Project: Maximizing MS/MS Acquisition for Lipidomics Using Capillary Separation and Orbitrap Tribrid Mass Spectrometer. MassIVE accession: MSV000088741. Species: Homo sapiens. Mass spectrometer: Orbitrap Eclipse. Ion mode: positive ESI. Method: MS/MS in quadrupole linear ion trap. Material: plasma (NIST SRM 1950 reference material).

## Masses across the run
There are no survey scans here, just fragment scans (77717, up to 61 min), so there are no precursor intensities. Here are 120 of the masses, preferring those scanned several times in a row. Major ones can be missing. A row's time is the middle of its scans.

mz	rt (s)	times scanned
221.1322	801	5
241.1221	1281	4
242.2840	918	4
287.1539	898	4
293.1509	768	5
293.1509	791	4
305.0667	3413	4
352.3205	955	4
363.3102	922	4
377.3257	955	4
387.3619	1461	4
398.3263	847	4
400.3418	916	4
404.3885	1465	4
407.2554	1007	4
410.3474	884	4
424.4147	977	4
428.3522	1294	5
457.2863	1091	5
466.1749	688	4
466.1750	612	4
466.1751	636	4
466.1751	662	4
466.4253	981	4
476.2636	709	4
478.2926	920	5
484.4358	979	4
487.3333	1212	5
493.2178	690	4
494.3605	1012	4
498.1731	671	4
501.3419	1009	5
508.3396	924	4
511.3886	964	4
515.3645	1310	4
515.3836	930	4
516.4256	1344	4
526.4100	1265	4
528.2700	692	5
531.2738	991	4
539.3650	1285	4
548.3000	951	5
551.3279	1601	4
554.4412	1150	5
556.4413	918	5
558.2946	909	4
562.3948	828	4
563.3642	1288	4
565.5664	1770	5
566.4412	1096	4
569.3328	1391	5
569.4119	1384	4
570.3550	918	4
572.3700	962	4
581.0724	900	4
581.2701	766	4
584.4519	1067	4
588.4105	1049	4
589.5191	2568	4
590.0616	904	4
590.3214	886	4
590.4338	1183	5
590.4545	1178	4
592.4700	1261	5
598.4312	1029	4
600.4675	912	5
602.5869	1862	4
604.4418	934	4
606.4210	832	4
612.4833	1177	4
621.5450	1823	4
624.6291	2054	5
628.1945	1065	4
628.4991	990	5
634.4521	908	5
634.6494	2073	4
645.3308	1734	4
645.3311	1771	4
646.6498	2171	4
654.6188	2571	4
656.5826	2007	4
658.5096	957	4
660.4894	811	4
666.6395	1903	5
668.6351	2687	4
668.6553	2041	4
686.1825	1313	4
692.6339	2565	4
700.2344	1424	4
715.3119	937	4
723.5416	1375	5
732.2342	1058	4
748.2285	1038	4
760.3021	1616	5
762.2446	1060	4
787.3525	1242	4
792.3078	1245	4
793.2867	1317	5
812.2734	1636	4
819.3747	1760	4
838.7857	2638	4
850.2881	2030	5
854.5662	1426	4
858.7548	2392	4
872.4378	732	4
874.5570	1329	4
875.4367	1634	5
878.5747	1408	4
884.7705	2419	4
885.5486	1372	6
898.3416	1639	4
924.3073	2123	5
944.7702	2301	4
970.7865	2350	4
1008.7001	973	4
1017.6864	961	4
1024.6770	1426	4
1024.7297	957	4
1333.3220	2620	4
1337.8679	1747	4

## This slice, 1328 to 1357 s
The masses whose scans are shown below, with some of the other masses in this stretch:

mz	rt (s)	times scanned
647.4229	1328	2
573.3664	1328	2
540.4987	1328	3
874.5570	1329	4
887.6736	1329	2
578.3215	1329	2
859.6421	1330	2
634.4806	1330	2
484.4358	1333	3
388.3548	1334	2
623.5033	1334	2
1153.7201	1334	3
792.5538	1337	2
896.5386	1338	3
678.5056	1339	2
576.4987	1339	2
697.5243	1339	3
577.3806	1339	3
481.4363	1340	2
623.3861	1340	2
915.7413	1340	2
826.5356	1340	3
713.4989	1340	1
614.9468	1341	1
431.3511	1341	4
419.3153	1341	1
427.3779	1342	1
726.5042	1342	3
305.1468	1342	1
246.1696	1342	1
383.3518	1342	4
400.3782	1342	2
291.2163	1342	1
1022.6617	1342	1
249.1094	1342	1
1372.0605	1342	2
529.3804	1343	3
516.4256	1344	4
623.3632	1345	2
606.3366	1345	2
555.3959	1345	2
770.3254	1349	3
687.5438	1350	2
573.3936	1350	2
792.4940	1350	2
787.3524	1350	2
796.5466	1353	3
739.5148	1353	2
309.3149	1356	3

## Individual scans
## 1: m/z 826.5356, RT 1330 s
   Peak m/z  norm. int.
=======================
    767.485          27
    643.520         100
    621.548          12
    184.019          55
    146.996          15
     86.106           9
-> Likely formula C46H78NO8P ([M+Na]+, ion C46H78NNaO8P+). Likely class: Glycerophospholipids. This scan alone may not settle the call.
Peak assignments:
  767.485 C43H71NNaO7P+•
  643.520 C41H72O3P+

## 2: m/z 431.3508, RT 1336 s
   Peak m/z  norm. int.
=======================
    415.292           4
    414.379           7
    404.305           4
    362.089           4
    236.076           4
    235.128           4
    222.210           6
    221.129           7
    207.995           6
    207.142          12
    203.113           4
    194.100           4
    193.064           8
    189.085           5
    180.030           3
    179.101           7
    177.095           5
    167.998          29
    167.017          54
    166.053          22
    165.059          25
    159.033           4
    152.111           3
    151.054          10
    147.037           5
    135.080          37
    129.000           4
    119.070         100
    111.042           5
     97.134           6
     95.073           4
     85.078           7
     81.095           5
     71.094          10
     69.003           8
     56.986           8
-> Tentative composition C28H47O3+. This scan alone may not settle the call. Much of the strong signal is not assigned to this ion.

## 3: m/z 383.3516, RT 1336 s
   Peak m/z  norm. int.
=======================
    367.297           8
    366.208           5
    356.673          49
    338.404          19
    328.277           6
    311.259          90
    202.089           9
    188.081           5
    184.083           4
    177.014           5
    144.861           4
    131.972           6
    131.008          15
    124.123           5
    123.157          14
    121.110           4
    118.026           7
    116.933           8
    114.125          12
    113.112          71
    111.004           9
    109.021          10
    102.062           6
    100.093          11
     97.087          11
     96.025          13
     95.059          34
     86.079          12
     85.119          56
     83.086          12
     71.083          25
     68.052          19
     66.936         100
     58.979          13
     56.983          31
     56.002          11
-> The ion is C24H47O3+. This scan alone may not settle the call. Much of the strong signal is not assigned to this ion.

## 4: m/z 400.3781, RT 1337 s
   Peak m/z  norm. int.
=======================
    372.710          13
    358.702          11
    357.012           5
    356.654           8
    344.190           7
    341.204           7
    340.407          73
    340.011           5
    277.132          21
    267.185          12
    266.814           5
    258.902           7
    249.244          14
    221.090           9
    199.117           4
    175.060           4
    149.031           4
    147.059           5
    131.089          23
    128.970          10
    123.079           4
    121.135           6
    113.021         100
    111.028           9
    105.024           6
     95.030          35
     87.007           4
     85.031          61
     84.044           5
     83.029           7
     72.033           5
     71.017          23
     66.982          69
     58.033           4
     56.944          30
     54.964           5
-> Tentative composition C24H50NO3+. Much of the strong signal is not assigned to this ion.

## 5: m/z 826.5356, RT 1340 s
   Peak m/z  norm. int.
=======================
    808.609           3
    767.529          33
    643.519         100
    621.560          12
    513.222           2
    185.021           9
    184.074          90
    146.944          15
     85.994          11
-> The ion is C46H78NNaO8P+. This scan alone may not settle the call.

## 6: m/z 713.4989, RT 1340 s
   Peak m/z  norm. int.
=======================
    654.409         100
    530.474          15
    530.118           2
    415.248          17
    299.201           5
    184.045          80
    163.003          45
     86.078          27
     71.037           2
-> Tentative composition C37H75KN2O6P+. This scan alone may not settle the call.

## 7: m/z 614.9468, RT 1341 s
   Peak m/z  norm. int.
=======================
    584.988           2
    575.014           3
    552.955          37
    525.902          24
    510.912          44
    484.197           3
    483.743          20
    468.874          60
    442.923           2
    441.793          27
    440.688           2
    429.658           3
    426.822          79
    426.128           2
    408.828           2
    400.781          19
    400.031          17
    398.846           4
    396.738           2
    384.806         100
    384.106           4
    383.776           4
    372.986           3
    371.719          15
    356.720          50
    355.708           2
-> Likely inorganic or metal-containing ion.

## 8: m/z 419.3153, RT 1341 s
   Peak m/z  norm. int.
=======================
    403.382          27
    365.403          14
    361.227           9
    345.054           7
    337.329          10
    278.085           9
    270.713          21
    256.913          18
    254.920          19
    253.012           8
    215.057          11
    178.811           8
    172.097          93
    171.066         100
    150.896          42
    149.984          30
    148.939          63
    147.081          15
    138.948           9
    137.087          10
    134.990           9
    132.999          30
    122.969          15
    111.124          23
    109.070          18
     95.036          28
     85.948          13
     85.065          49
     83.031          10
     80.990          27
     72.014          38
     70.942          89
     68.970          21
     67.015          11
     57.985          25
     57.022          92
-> No formula scored well. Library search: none.

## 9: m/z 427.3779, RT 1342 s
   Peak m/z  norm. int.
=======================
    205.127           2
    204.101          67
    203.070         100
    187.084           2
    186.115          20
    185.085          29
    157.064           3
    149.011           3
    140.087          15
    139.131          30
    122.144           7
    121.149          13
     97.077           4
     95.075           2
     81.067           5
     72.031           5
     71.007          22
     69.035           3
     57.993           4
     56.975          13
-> Tentative composition C26H51O4+. Much of the strong signal is not assigned to this ion.

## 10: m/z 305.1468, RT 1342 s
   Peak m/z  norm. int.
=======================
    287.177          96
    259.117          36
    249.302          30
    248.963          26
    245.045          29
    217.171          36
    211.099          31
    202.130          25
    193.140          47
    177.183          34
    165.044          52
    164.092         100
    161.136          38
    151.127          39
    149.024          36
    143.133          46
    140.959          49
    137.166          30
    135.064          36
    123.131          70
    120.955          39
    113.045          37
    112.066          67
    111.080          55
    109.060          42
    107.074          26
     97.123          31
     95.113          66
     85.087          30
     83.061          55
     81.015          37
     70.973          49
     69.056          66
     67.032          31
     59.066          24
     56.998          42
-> Tentative composition C14H22N2NaO4+. Another ion of the same compound would help confirm this.

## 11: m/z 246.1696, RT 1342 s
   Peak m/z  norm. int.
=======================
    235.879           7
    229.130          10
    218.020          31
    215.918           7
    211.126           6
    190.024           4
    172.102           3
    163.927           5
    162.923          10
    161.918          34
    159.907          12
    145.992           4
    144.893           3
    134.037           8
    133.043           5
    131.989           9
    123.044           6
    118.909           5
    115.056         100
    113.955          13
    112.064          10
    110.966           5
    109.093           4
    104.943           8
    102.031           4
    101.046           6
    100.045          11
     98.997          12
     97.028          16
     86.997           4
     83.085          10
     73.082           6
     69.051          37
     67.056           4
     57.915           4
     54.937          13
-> Tentative composition C12H24NO4+. This scan alone may not settle the call. Much of the strong signal is not assigned to this ion.

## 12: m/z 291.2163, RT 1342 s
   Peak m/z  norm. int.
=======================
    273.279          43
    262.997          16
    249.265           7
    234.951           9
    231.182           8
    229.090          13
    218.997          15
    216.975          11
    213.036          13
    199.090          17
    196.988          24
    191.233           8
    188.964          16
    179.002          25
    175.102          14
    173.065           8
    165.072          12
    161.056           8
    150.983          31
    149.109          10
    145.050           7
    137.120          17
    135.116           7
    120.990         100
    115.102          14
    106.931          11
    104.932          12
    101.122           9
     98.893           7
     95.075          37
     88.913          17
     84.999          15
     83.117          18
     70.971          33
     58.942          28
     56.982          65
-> No formula scored well. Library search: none.

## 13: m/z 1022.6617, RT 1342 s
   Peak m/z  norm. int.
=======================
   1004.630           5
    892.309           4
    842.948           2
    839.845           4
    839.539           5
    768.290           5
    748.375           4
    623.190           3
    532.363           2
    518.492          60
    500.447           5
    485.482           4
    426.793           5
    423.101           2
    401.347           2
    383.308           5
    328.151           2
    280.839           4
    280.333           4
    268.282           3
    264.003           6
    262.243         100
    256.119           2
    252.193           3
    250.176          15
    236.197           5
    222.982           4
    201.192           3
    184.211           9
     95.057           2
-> Tentative composition C52H96NO18+. Much of the strong signal is not assigned to this ion.

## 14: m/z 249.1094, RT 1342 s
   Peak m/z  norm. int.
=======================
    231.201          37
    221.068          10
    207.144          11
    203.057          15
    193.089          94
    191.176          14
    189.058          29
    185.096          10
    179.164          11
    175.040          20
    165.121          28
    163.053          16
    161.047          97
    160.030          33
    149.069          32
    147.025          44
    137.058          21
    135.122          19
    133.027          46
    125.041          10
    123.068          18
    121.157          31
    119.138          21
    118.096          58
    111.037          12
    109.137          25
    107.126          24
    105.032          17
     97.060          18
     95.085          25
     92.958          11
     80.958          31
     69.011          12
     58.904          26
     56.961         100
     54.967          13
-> The ion is C12H18NaO4+. Another ion of the same compound would help confirm this. Much of the strong signal is not assigned to this ion.

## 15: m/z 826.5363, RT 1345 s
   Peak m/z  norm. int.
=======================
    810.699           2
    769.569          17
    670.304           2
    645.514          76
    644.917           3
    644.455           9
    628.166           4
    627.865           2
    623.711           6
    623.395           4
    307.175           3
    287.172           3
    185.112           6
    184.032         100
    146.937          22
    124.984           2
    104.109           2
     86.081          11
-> The ion is C46H78NNaO8P+. This scan alone may not settle the call.

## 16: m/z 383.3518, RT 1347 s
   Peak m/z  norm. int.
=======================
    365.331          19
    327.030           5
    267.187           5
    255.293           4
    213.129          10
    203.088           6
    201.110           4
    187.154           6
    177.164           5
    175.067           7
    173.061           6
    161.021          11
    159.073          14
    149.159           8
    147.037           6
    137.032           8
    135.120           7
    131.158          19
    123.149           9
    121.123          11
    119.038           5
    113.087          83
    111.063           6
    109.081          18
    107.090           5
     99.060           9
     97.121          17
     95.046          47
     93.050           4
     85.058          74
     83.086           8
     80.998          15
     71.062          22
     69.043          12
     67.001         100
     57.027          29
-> Tentative composition C24H47O3+. This scan alone may not settle the call. Much of the strong signal is not assigned to this ion.

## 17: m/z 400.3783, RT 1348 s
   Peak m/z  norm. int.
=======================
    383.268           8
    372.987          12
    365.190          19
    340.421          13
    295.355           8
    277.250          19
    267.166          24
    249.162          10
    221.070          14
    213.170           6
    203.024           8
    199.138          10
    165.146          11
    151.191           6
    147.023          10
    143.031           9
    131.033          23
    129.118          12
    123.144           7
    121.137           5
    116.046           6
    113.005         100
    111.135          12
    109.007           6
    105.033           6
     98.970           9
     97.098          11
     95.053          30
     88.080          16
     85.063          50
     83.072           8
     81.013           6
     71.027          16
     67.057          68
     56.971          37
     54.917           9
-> Tentative composition C24H50NO3+. Much of the strong signal is not assigned to this ion.

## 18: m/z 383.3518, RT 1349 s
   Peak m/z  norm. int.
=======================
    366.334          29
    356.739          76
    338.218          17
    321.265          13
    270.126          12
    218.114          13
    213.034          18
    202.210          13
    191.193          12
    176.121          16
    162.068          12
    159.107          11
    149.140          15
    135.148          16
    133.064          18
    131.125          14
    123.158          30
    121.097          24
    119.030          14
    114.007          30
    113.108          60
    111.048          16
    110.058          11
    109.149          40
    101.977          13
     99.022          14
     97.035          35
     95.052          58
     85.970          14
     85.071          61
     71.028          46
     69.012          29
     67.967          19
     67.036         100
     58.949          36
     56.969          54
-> The ion is C24H47O3+. This scan alone may not settle the call. Much of the strong signal is not assigned to this ion.

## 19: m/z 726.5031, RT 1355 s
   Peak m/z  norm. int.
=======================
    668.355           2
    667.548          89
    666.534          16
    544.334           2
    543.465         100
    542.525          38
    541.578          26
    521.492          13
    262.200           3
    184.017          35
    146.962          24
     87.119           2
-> Tentative composition C38H74NNaO8P+. This scan alone may not settle the call.

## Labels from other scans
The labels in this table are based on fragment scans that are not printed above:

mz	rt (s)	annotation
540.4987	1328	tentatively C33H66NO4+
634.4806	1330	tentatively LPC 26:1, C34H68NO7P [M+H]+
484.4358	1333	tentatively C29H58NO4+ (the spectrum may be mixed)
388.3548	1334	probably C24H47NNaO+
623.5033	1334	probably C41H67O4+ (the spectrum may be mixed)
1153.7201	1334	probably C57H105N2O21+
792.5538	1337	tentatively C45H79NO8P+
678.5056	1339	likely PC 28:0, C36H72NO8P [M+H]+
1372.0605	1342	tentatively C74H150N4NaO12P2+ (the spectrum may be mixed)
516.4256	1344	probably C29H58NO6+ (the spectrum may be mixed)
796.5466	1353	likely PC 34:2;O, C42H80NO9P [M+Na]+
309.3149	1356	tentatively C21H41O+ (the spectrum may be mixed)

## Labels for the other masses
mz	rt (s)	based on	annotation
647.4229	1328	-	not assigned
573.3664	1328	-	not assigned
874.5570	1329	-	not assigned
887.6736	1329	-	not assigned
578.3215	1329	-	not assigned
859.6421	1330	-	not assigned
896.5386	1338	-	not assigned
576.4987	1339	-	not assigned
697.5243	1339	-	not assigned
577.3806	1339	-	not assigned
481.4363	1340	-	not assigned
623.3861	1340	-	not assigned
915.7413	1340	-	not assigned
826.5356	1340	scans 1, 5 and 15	probably C46H78NO8P [M+Na]+
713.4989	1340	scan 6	tentatively C37H75KN2O6P+
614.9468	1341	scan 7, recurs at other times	probably an inorganic or metal-containing ion (perhaps background, or a peak's tail)
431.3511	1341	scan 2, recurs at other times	tentatively C28H47O3+ (the spectrum may be mixed) (perhaps background, or a peak's tail)
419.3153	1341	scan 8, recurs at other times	not assigned (perhaps background, or a peak's tail)
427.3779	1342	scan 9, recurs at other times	tentatively C26H51O4+ (the spectrum may be mixed) (perhaps background, or a peak's tail)
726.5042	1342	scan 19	tentatively C38H74NNaO8P+
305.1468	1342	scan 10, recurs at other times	tentatively C14H22N2NaO4+ (perhaps background, or a peak's tail)
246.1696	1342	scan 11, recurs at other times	tentatively C12H24NO4+ (the spectrum may be mixed) (perhaps background, or a peak's tail)
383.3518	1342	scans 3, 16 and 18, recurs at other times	probably C24H47O3+ (the spectrum may be mixed) (perhaps background, or a peak's tail)
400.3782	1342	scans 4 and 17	tentatively C24H50NO3+ (the spectrum may be mixed)
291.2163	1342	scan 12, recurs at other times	not assigned (perhaps background, or a peak's tail)
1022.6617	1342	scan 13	tentatively C52H96NO18+ (the spectrum may be mixed)
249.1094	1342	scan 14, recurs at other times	probably C12H18NaO4+ (the spectrum may be mixed) (perhaps background, or a peak's tail)
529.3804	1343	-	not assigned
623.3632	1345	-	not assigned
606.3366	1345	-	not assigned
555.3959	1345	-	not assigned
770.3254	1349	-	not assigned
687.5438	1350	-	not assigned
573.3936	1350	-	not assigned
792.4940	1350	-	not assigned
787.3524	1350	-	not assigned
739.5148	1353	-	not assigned